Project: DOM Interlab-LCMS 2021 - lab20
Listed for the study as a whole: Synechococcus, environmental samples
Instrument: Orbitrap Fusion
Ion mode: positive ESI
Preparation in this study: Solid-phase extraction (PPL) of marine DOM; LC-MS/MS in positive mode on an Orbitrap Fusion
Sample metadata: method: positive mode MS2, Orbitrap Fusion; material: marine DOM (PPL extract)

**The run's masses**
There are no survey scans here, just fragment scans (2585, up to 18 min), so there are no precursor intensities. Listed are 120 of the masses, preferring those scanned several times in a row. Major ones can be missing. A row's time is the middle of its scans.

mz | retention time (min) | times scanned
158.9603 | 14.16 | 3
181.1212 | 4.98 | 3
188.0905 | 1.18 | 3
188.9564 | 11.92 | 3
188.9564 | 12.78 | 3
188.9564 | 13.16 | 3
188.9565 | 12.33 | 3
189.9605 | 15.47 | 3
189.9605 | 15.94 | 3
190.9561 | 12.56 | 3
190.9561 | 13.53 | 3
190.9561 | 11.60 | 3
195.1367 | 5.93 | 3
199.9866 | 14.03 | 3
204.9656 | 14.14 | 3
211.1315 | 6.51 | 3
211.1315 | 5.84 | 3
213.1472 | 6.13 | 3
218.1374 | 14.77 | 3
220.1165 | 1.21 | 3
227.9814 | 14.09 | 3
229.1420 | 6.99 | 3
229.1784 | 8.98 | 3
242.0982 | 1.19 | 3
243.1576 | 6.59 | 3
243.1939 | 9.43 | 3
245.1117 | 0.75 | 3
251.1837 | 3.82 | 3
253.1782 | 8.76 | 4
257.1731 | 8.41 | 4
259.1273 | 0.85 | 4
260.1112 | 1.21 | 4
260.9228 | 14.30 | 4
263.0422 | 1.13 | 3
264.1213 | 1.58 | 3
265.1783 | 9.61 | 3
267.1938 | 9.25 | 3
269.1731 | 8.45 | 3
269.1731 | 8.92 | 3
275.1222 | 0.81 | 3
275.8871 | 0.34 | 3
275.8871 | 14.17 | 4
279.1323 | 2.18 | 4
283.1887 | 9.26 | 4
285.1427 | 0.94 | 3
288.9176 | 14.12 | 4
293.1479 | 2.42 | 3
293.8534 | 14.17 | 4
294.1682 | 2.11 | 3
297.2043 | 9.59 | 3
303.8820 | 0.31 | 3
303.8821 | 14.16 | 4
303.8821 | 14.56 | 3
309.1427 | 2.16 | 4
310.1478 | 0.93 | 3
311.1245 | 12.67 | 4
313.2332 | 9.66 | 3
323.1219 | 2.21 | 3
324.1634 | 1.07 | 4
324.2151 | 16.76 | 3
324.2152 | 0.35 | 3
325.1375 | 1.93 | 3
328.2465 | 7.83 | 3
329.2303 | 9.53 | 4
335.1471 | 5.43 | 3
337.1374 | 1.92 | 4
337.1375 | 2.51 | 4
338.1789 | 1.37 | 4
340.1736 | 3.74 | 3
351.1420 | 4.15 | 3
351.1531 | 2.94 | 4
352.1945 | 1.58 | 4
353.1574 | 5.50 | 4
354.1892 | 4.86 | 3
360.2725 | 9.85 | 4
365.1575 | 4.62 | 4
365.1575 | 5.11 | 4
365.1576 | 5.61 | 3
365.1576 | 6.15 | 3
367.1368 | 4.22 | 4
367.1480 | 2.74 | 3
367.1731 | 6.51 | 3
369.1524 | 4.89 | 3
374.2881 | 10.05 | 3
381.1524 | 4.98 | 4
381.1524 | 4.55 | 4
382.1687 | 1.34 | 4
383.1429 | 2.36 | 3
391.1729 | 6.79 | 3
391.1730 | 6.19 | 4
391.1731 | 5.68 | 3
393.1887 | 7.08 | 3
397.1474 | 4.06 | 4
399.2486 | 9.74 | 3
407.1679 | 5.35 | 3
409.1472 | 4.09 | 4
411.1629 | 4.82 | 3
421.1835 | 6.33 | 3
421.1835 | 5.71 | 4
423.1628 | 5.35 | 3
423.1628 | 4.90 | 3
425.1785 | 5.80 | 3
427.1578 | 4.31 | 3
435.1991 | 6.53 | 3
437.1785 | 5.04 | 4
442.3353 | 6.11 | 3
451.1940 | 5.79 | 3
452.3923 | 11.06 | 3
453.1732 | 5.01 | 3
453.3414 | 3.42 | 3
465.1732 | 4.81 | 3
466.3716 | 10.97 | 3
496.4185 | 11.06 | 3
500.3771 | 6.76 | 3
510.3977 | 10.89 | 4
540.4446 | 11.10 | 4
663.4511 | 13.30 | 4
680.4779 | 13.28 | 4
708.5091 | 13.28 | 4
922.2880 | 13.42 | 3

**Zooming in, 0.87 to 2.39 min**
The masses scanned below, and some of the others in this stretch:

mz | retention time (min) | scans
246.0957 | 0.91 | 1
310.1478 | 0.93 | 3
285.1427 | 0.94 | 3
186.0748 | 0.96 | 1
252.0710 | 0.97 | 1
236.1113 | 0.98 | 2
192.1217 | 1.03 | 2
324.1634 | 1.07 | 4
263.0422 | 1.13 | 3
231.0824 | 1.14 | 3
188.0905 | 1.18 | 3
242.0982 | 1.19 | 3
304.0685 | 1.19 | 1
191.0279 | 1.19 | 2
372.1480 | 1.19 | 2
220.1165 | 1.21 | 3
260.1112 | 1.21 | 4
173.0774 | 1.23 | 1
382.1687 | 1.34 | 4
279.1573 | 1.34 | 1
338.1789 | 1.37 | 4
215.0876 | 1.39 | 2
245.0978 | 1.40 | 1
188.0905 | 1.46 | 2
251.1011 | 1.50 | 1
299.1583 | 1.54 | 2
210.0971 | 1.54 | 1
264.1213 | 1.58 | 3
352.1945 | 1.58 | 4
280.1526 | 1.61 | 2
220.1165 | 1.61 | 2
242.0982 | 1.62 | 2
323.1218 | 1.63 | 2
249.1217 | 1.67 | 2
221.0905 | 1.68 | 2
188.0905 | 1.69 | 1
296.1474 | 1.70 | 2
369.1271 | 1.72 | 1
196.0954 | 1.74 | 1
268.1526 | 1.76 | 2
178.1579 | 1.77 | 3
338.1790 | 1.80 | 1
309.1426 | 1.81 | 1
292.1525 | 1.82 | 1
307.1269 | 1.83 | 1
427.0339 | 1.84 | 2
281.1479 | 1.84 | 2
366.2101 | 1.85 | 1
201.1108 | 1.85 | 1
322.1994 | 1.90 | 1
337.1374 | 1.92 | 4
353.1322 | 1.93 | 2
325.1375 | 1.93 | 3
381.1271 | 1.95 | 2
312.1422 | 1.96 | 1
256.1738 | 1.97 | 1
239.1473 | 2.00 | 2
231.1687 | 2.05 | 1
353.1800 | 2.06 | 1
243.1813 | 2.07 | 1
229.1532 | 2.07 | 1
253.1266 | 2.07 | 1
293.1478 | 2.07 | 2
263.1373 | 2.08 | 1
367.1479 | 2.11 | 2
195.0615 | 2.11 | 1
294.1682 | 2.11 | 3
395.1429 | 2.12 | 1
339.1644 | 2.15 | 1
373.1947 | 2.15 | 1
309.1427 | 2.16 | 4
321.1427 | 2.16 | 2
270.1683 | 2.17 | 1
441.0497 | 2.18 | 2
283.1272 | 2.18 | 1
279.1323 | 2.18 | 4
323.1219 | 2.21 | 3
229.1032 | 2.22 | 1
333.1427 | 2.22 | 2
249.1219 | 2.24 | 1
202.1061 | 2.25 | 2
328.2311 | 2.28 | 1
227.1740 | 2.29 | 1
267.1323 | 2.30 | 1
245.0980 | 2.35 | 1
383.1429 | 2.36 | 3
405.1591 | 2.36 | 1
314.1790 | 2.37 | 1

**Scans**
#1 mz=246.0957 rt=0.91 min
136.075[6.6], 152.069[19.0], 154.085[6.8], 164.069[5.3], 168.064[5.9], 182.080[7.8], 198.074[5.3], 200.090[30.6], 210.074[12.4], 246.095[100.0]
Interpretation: [M+H]+ of C10H15NO6; best candidate, uncertain: Mycosporine glycine, COC1=C(NCC(=O)O)CC(O)(CO)CC1=O. Confidence 0.53. Class: Carboxylic acids and derivatives.
Assigned peaks: 246.095 = C10H16NO6+ precursor | 210.074 = C10H12NO4+ loss of 2 H2O | 200.090 = C9H14NO4+ loss of CH2O2 | 198.074 = C9H12NO4+ loss of CH4O2 | 182.080 = C9H12NO3+ loss of CH2O2 + H2O | 168.064 = C8H10NO3+ loss of C2H6O3 | 164.069 = C9H10NO2+ | 154.085 = C8H12NO2+ loss of C2H4O4 | 152.069 = C8H10NO2+ loss of C2H6O4 | 136.075 = C8H10NO+
Candidates for C10H15NO6 [M+H]+, with the chance of each: Mycosporine glycine, COC1=C(NCC(=O)O)CC(O)(CO)CC1=O 0.53 | none of these 0.47

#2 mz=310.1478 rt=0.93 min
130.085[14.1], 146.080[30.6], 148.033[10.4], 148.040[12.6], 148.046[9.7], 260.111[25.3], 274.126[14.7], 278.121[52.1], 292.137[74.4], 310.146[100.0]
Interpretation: Ion C12H24NO8+, likely [M+H]+ of C12H23NO8; structure open. This scan alone may not settle the call. Confidence 0.92.
Assigned peaks: 310.146 = C12H24NO8+ precursor | 292.137 = C12H22NO7+ loss of H2O | 278.121 = C11H20NO7+ loss of CH4O | 274.126 = C12H20NO6+ loss of 2 H2O | 260.111 = C11H18NO6+ | 146.080 = C6H12NO3+ | 130.085 = C6H12NO2+

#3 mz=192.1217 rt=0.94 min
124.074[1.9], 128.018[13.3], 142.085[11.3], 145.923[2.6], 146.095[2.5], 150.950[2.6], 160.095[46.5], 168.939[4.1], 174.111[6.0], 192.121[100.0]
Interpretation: Ion C8H18NO4+, likely [M+H]+ of C8H17NO4; structure open. Confidence 0.82.
Assigned peaks: 192.121 = C8H18NO4+ precursor | 174.111 = C8H16NO3+ loss of H2O | 160.095 = C7H14NO3+ loss of CH4O | 142.085 = C7H12NO2+ | 124.074 = C7H10NO+
Candidates for C8H17NO4 [M+H]+, with the chance of each: CC(C)C(NC(C)C(O)O)C(=O)O 0.25 | none of these 0.75

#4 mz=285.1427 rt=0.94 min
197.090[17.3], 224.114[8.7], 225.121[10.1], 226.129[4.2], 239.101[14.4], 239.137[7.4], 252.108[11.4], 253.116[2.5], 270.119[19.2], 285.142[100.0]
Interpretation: [M+H]+ of C13H20N2O5, probably Palythene, CC=CNC1=C(OC)C(=NCC(=O)O)CC(O)(CO)C1. Confidence 0.76. Class: Carboxylic acids and derivatives.
Assigned peaks: 285.142 = C13H21N2O5+ precursor | 270.119 = C12H18N2O5+• | 253.116 = C12H17N2O4+ loss of CH4O | 252.108 = C12H16N2O4+• | 239.137 = C12H19N2O3+ loss of CH2O2 | 239.101 = C11H15N2O4+ loss of C2H6O | 226.129 = C11H18N2O3+• | 225.121 = C11H17N2O3+ loss of C2H4O2 | 224.114 = C11H16N2O3+• | 197.090 = C9H13N2O3+ loss of C4H8O2
Candidates for C13H20N2O5 [M+H]+, with the chance of each: Palythene, CC=CNC1=C(OC)C(=NCC(=O)O)CC(O)(CO)C1 0.76 | none of these 0.24

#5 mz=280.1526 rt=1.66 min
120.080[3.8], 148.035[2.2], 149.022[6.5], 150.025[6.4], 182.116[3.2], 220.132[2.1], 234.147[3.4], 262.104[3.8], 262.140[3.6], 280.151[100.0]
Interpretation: Ion formula C15H22NO4+; adduct and structure open. Confidence 0.98.
Assigned peaks: 280.151 = C15H22NO4+ precursor | 234.147 = C14H20NO2+ loss of CH2O2 | 220.132 = C13H18NO2+ loss of C2H4O2 | 182.116 = C10H16NO2+ loss of C5H6O2 | 149.022 = C8H5O3+ | 120.080 = C8H10N+

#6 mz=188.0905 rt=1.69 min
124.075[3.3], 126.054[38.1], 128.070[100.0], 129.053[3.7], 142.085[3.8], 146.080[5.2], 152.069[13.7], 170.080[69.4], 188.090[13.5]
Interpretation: Ion formula C8H14NO4+; adduct and structure open. Confidence 1.00.
Assigned peaks: 188.090 = C8H14NO4+ precursor | 170.080 = C8H12NO3+ loss of H2O | 152.069 = C8H10NO2+ loss of 2 H2O | 146.080 = C6H12NO3+ loss of C2H2O | 128.070 = C6H10NO2+ loss of C2H4O2 | 126.054 = C6H8NO2+ loss of C2H6O2

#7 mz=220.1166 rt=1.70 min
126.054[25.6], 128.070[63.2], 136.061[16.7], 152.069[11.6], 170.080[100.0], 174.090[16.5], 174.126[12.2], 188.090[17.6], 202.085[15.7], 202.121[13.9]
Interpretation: Ion C9H18NO5+, likely [M+H]+ of C9H17NO5; structure open. Confidence 0.93.
Assigned peaks: 188.090 = C8H14NO4+ loss of CH4O | 170.080 = C8H12NO3+ | 152.069 = C8H10NO2+ | 128.070 = C6H10NO2+ loss of C3H8O3 | 126.054 = C6H8NO2+

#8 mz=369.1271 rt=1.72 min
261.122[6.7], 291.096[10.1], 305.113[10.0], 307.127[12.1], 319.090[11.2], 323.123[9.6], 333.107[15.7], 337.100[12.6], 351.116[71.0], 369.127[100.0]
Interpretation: Ion C16H21N2O8+, likely [M+H]+ of C16H20N2O8; structure open. Confidence 0.82.
Assigned peaks: 369.127 = C16H21N2O8+ precursor | 351.116 = C16H19N2O7+ loss of H2O | 337.100 = C15H17N2O7+ loss of CH4O | 319.090 = C15H15N2O6+ | 307.127 = C15H19N2O5+ loss of CH2O3 | 291.096 = C14H15N2O5+ loss of C2H6O3 | 261.122 = C14H17N2O3+

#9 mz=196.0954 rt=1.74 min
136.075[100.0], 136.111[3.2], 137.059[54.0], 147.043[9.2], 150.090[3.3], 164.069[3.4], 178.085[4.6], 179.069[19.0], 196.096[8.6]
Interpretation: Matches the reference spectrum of Tyrosine methyl ester. Formula C10H13NO3, ion [M+H]+, structure c1(O)ccc(CC(N)C(=O)OC)cc1.
Assigned peaks: 196.096 = C10H14NO3+ precursor | 179.069 = C10H11O3+ loss of NH3 | 147.043 = C9H7O2+ | 137.059 = C8H9O2+ loss of C2H5NO | 136.075 = C8H10NO+ tyrosine immonium

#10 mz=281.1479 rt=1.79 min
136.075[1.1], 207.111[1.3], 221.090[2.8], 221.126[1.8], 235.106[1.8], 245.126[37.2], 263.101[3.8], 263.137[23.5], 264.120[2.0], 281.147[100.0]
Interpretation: Ion formula C14H21N2O4+; adduct and structure open. Confidence 0.99.
Assigned peaks: 281.147 = C14H21N2O4+ precursor | 264.120 = C14H18NO4+ loss of NH3 | 263.137 = C14H19N2O3+ loss of H2O | 245.126 = C14H17N2O2+ loss of 2 H2O | 235.106 = C12H15N2O3+ loss of C2H6O | 221.126 = C12H17N2O2+ loss of C2H4O2 | 221.090 = C11H13N2O3+ loss of C3H8O
Candidates for C14H20N2O4 [M+H]+, with the chance of each: NCCCC(NC(Cc1ccccc1)C(=O)O)C(=O)O 0.16 | 2,5-bis(propylamino)terephthalic acid, CCCNc1cc(C(=O)O)c(NCCC)cc1C(=O)O 0.09 | none of these 0.75

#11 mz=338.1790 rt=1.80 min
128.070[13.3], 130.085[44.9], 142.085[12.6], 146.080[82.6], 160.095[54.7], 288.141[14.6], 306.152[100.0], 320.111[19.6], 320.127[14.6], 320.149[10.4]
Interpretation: Ion C14H28NO8+, likely [M+H]+ of C14H27NO8; structure open. Confidence 0.92. Class: Organooxygen compounds.
Assigned peaks: 306.152 = C13H24NO7+ loss of CH4O | 288.141 = C13H22NO6+ | 160.095 = C7H14NO3+ | 146.080 = C6H12NO3+ | 142.085 = C7H12NO2+ | 130.085 = C6H12NO2+ | 128.070 = C6H10NO2+

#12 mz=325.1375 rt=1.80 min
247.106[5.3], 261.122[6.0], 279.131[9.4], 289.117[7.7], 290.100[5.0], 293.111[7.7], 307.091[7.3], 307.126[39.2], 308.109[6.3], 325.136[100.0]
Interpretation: Ion C15H21N2O6+, likely [M+H]+ of C15H20N2O6; structure open. Confidence 0.78.
Assigned peaks: 325.136 = C15H21N2O6+ precursor | 307.126 = C15H19N2O5+ loss of H2O | 293.111 = C14H17N2O5+ loss of CH4O | 290.100 = C15H16NO5+ loss of H2O + NH3 | 279.131 = C14H19N2O4+ loss of CH2O2 | 261.122 = C14H17N2O3+ loss of CH2O2 + H2O | 247.106 = C13H15N2O3+ loss of C2H6O3

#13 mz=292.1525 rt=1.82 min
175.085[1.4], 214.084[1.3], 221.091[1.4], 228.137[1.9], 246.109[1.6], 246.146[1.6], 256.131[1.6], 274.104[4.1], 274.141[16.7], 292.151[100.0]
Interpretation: Ion C16H22NO4+, likely [M+H]+ of C16H21NO4; structure open. Confidence 0.83.
Assigned peaks: 292.151 = C16H22NO4+ precursor | 274.141 = C16H20NO3+ loss of H2O | 256.131 = C16H18NO2+ loss of 2 H2O | 246.146 = C15H20NO2+ loss of CH2O2 | 228.137 = C15H18NO+ loss of CH2O2 + H2O | 214.084 = C13H12NO2+
Candidates for C16H21NO4 [M+H]+, with the chance of each: O=C1CC2CC3C(=O)C4(O)N5CCCC13C4(C2)C(O)CC5 0.42 | O=C1C=C2C(O)(CCCN3CCC4=CCC(O)CC423)CO1 0.08 | none of these 0.50

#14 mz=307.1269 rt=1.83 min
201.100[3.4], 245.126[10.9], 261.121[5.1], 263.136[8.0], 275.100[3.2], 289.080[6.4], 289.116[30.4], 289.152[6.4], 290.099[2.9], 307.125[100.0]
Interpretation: Ion formula C15H19N2O5+; adduct and structure open. Confidence 0.99.
Assigned peaks: 307.125 = C15H19N2O5+ precursor | 289.116 = C15H17N2O4+ loss of H2O | 275.100 = C14H15N2O4+ loss of CH4O | 263.136 = C14H19N2O3+ loss of CO2 | 261.121 = C14H17N2O3+ loss of CH2O2 | 245.126 = C14H17N2O2+ loss of CH2O3 | 201.100 = C12H13N2O+

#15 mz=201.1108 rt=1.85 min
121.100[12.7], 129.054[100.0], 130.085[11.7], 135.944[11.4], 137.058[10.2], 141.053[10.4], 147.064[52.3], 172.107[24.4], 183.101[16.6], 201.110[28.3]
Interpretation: Ion formula C10H17O4+; adduct and structure open. Confidence 0.99.
Assigned peaks: 201.110 = C10H17O4+ precursor | 183.101 = C10H15O3+ loss of H2O | 147.064 = C6H11O4+ loss of C4H6 | 141.053 = C7H9O3+ loss of C3H8O | 137.058 = C8H9O2+ | 129.054 = C6H9O3+ loss of C4H8O | 121.100 = C9H13+ loss of CH4O4

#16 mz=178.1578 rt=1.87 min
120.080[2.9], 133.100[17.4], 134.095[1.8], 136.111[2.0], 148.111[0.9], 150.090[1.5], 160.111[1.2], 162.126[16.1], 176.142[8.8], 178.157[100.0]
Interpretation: Ion C12H20N+, likely [M+H]+ of C12H19N; structure open. Confidence 0.98. Class: Benzene and substituted derivatives.
Assigned peaks: 178.157 = C12H20N+ precursor | 162.126 = C11H16N+ loss of CH4 | 148.111 = C10H14N+ loss of C2H6 | 136.111 = C9H14N+ loss of C3H6 | 134.095 = C9H12N+ loss of C3H8 | 133.100 = C10H13+ loss of C2H7N | 120.080 = C8H10N+ loss of C4H10
Candidates for C12H19N [M+H]+, with the chance of each: 2,6-Diisopropylaniline, CC(C)c1cccc(C(C)C)c1N 0.31 | none of these 0.69

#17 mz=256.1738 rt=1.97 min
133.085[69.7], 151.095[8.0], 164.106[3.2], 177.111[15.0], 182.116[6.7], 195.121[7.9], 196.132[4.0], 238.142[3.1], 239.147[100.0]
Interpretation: [M+NH4]+ of C10H22O6; best candidate, uncertain: pentaethylene glycol, OCCOCCOCCOCCOCCO. Confidence 0.69.
Assigned peaks: 239.147 = C10H23O6+ loss of NH3 | 195.121 = C8H19O5+ loss of C2H7NO | 177.111 = C8H17O4+ | 151.095 = C6H15O4+ | 133.085 = C6H13O3+
Candidates for C10H22O6 [M+NH4]+, with the chance of each: pentaethylene glycol, OCCOCCOCCOCCOCCO 0.69 | none of these 0.31

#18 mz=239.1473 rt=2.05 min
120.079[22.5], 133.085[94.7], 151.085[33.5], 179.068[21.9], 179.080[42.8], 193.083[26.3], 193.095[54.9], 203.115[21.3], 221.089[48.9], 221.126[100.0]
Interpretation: Appears at about the same time as scan 17, and together they fit one molecule, C10H22O6, as [M+NH4]+ there and [M+H]+ here. Going by this scan only: Fragments with one fitting formula: 151.085 C8H11N2O+, 133.085 C6H13O3+. Often a marker: 133.085 (polyethylene glycol unit); isomers are possible. No confident formula. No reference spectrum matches.

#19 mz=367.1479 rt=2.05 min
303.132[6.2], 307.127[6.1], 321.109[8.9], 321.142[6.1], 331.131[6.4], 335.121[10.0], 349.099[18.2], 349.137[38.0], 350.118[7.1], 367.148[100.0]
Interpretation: Best ion formula, uncertain: C17H23N2O7+. Confidence 0.69.
Assigned peaks: 367.148 = C17H23N2O7+ precursor | 349.137 = C17H21N2O6+ loss of H2O | 335.121 = C16H19N2O6+ loss of CH4O | 321.142 = C16H21N2O5+ loss of CH2O2 | 307.127 = C15H19N2O5+ loss of C2H4O2 | 303.132 = C16H19N2O4+ loss of CH2O2 + H2O

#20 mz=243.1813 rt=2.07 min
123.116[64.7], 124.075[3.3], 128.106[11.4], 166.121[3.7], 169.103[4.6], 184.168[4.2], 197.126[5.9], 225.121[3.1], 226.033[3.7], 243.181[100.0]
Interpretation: Fragments with one fitting formula: 166.121 C10H16NO+, 128.106 C7H14NO+, 124.075 C7H10NO+, 123.116 C9H15+. No confident formula. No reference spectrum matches.

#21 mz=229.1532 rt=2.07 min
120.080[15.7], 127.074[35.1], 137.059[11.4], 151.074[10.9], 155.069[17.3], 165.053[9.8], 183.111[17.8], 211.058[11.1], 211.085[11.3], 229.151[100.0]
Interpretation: Precursor loses C2H6O to 183.111. Fragments with one fitting formula: 155.069 C8H11O3+, 127.074 C7H11O2+. No confident formula. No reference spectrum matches.

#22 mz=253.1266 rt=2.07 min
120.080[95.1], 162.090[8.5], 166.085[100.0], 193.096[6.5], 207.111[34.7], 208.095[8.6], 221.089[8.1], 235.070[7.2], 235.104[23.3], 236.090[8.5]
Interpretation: Fragments with one fitting formula: 166.085 C9H12NO2+. No confident formula. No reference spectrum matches.

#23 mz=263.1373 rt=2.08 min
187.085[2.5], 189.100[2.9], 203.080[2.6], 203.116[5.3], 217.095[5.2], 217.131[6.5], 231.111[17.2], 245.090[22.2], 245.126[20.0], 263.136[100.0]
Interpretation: Ion formula C14H19N2O3+; adduct and structure open. Confidence 0.99.
Assigned peaks: 263.136 = C14H19N2O3+ precursor | 245.126 = C14H17N2O2+ loss of H2O | 231.111 = C13H15N2O2+ loss of CH4O | 217.131 = C13H17N2O+ loss of CH2O2 | 217.095 = C12H13N2O2+ loss of C2H6O | 203.116 = C12H15N2O+ loss of C2H4O2 | 203.080 = C11H11N2O2+ loss of C3H8O | 189.100 = C11H13N2O+ loss of C3H6O2 | 187.085 = C11H11N2O+ loss of C3H8O2

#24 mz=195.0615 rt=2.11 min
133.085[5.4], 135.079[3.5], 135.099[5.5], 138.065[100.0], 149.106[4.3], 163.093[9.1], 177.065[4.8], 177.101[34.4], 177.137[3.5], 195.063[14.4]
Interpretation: Fragments with one fitting formula: 138.065 C6H8N3O+. No confident formula. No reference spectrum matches.

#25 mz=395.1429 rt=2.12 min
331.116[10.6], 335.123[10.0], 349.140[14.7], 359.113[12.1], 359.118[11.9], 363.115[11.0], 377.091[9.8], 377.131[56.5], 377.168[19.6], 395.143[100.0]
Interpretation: Best ion formula, uncertain: C18H23N2O8+. This scan alone may not settle the call. Confidence 0.85.
Assigned peaks: 395.143 = C18H23N2O8+ precursor | 377.131 = C18H21N2O7+ loss of H2O | 363.115 = C17H19N2O7+ loss of CH4O

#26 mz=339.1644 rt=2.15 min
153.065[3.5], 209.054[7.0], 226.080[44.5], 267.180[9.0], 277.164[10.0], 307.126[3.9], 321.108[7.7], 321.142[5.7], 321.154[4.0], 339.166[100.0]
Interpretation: Best ion formula, uncertain: C15H23N4O5+. Confidence 0.81.
Assigned peaks: 339.166 = C15H23N4O5+ precursor | 321.154 = C15H21N4O4+ loss of H2O | 277.164 = C14H21N4O2+ loss of CH2O3 | 267.180 = C13H23N4O2+ loss of C2O3 | 226.080 = C9H12N3O4+ | 209.054 = C9H9N2O4+ | 153.065 = C7H9N2O2+

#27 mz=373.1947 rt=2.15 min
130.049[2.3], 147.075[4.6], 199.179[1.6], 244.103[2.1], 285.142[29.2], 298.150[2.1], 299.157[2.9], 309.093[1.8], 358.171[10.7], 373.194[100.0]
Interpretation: Best ion formula, uncertain: C17H29N2O7+. Confidence 0.51.
Assigned peaks: 373.194 = C17H29N2O7+ precursor | 358.171 = C16H26N2O7+• | 299.157 = C14H23N2O5+ loss of C3H6O2 | 285.142 = C13H21N2O5+ loss of C4H8O2 | 199.179 = C11H23N2O+ | 147.075 = C5H11N2O3+ | 130.049 = C5H8NO3+

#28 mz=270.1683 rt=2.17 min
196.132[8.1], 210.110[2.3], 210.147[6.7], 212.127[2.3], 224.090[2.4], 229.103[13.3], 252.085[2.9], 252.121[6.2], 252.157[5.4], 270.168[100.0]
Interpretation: Best ion formula, uncertain: C14H24NO4+.

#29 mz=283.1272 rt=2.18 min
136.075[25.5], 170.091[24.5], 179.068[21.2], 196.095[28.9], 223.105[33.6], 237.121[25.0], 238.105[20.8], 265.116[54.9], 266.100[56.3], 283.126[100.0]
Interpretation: Ion C13H19N2O5+, likely [M+H]+ of C13H18N2O5; structure open. Confidence 0.87.
Assigned peaks: 283.126 = C13H19N2O5+ precursor | 266.100 = C13H16NO5+ loss of NH3 | 265.116 = C13H17N2O4+ loss of H2O | 238.105 = C12H16NO4+ loss of CH3NO | 237.121 = C12H17N2O3+ loss of CH2O2 | 223.105 = C11H15N2O3+ loss of C2H4O2 | 196.095 = C10H14NO3+ loss of C3H5NO2 | 179.068 = C10H11O3+ | 136.075 = C8H10NO+
Candidates for C13H18N2O5 [M+H]+, with the chance of each: COC(=O)C(Cc1ccc(O)cc1)NC(=O)C(N)CO (in silico) 0.06 | seryl-O-methyl-tyrosine, COc1ccc(CC(NC(=O)C(N)CO)C(=O)O)cc1 0.05 | none of these 0.89

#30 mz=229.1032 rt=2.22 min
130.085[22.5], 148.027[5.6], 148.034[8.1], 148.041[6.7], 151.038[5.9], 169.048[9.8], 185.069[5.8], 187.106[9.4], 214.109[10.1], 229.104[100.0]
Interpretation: Best ion formula, uncertain: C9H18NaO5+. This spectrum alone may not be enough to confirm it.

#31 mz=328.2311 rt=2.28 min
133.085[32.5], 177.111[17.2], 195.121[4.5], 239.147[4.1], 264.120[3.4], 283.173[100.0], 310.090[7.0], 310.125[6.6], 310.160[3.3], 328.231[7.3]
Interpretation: Ion C14H34NO7+, likely [M+NH4]+ of C14H30O7; structure open. This scan alone may not settle the call. Confidence 0.77.
Assigned peaks: 328.231 = C14H34NO7+ precursor | 283.173 = C12H27O7+ loss of C2H7N | 239.147 = C10H23O6+ loss of C4H11NO | 195.121 = C8H19O5+ | 177.111 = C8H17O4+ | 133.085 = C6H13O3+
Candidates for C14H30O7 [M+NH4]+, with the chance of each: CCOCCOCCOCCOCCOCCOCCO 0.07 | CCC(O)COCCOCCOCCOCCOCCO 0.03 | none of these 0.90

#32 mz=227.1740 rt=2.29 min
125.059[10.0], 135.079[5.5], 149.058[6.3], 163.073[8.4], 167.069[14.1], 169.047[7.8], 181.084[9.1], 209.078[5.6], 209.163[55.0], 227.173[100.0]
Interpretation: Best ion formula, uncertain: C12H23N2O2+. Confidence 0.85.
Assigned peaks: 227.173 = C12H23N2O2+ precursor | 209.163 = C12H21N2O+ loss of H2O | 135.079 = C9H11O+ | 125.059 = C7H9O2+

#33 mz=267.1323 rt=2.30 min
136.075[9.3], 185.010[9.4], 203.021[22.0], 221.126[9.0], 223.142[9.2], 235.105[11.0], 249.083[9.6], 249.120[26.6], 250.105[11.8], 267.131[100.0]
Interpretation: Ion C13H19N2O4+, likely [M+H]+ of C13H18N2O4; structure open. Confidence 0.83.
Assigned peaks: 267.131 = C13H19N2O4+ precursor | 250.105 = C13H16NO4+ loss of NH3 | 223.142 = C12H19N2O2+ loss of CO2 | 221.126 = C12H17N2O2+ loss of CH2O2 | 136.075 = C8H10NO+

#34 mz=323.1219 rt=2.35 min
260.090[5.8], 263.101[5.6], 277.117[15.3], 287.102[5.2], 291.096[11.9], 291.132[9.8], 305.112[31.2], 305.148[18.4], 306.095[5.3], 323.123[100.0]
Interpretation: Ion formula C15H19N2O6+; adduct and structure open. Confidence 0.99.
Assigned peaks: 323.123 = C15H19N2O6+ precursor | 306.095 = C15H16NO6+ loss of NH3 | 291.096 = C14H15N2O5+ loss of CH4O | 277.117 = C14H17N2O4+ loss of CH2O2 | 263.101 = C13H15N2O4+ loss of C2H4O2 | 260.090 = C14H14NO4+ loss of CH5NO2

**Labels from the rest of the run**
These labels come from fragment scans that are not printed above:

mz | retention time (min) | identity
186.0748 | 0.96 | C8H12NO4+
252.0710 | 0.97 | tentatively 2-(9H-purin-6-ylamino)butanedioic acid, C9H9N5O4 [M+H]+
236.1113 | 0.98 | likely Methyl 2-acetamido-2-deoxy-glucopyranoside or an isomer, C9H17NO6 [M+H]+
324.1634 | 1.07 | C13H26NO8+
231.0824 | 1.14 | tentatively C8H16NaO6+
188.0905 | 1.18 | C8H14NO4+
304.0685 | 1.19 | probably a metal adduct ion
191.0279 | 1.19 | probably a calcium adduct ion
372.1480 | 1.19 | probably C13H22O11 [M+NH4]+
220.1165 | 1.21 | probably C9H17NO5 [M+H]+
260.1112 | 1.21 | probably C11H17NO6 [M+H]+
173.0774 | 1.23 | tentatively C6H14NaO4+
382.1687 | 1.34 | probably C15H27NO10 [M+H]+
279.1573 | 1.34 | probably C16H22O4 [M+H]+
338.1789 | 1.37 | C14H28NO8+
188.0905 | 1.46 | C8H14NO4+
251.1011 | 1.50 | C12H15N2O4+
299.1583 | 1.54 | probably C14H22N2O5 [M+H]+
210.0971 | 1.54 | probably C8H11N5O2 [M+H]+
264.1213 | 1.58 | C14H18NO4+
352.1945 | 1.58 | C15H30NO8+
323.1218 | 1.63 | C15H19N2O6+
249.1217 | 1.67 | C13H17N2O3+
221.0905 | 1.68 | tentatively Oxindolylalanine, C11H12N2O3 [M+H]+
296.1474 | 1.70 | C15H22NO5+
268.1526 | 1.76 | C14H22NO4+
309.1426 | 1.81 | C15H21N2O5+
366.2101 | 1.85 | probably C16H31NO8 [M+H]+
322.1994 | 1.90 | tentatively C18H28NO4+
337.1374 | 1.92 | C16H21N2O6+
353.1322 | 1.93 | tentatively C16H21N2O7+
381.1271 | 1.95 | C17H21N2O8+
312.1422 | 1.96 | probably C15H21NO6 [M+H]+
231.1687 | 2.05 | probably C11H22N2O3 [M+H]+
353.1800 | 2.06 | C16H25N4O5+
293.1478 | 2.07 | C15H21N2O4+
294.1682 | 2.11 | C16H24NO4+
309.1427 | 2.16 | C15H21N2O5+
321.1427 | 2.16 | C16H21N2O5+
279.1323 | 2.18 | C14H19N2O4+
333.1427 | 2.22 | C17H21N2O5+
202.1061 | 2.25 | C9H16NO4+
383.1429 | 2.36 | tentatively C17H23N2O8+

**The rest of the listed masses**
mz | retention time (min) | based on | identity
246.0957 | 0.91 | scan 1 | tentatively Mycosporine glycine, C10H15NO6 [M+H]+
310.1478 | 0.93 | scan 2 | probably C12H23NO8 [M+H]+
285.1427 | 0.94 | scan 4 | likely Palythene, C13H20N2O5 [M+H]+
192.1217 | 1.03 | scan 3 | probably C8H17NO4 [M+H]+
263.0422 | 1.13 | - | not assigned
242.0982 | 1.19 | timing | probably [M+Na]+ of the molecule that gives 220.1165 (C9H17NO5)
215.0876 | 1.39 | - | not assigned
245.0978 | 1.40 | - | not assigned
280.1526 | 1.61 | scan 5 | C15H22NO4+
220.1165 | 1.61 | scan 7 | probably C9H17NO5 [M+H]+
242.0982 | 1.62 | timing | probably [M+Na]+ of the molecule that gives 220.1165 (C9H17NO5)
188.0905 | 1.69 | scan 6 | C8H14NO4+
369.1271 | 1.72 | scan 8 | probably C16H20N2O8 [M+H]+
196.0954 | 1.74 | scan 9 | putatively Tyrosine methyl ester, C10H13NO3 [M+H]+
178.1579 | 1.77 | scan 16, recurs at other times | probably C12H19N [M+H]+ (perhaps background, or a peak's tail)
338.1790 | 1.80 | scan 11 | probably C14H27NO8 [M+H]+
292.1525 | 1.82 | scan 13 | probably C16H21NO4 [M+H]+
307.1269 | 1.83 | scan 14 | C15H19N2O5+
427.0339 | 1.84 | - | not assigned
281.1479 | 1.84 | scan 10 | C14H21N2O4+
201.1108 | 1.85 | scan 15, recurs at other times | C10H17O4+ (perhaps background, or a peak's tail)
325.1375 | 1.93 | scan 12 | probably C15H20N2O6 [M+H]+
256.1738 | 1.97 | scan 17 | tentatively pentaethylene glycol, C10H22O6 [M+NH4]+, usually a lab contaminant
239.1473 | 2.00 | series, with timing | probably [M+H]+ of the molecule that gives 256.1738 (tentatively pentaethylene glycol), usually a lab contaminant
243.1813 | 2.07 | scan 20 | not assigned
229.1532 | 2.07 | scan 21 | not assigned
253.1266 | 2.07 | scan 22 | not assigned
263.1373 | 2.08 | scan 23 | C14H19N2O3+
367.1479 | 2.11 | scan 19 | tentatively C17H23N2O7+
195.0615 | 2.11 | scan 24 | not assigned
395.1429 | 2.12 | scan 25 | tentatively C18H23N2O8+
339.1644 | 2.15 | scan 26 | tentatively C15H23N4O5+
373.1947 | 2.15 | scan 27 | tentatively C17H29N2O7+
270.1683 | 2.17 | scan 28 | tentatively C14H24NO4+
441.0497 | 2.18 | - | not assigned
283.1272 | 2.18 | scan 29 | probably C13H18N2O5 [M+H]+
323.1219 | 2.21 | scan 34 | C15H19N2O6+
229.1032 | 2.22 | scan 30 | tentatively C9H18NaO5+
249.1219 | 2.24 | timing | probably [M+H-H2O]+ of the molecule that gives 267.1323 (C13H18N2O4)
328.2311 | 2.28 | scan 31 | probably C14H30O7 [M+NH4]+, in a PEG-type series, so probably a contaminant
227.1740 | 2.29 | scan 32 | tentatively C12H23N2O2+
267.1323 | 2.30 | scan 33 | probably C13H18N2O4 [M+H]+
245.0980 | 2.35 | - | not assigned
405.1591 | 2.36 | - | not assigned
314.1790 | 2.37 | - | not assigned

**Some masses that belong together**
- At 1.21 min, 2 masses probably come from one molecule, C9H17NO5: 220.1165 [M+H]+ and 242.0982 [M+Na]+.
- At 1.61 min, 2 masses probably come from one molecule, C9H17NO5: 220.1165 [M+H]+ and 242.0982 [M+Na]+.
- At 1.97 min, 2 masses probably come from one molecule, tentatively pentaethylene glycol (C10H22O6), usually a lab contaminant: 256.1738 [M+NH4]+ and 239.1473 [M+H]+.
- At 2.30 min, 2 masses probably come from one molecule, C13H18N2O4: 267.1323 [M+H]+ and 249.1219 [M+H-H2O]+.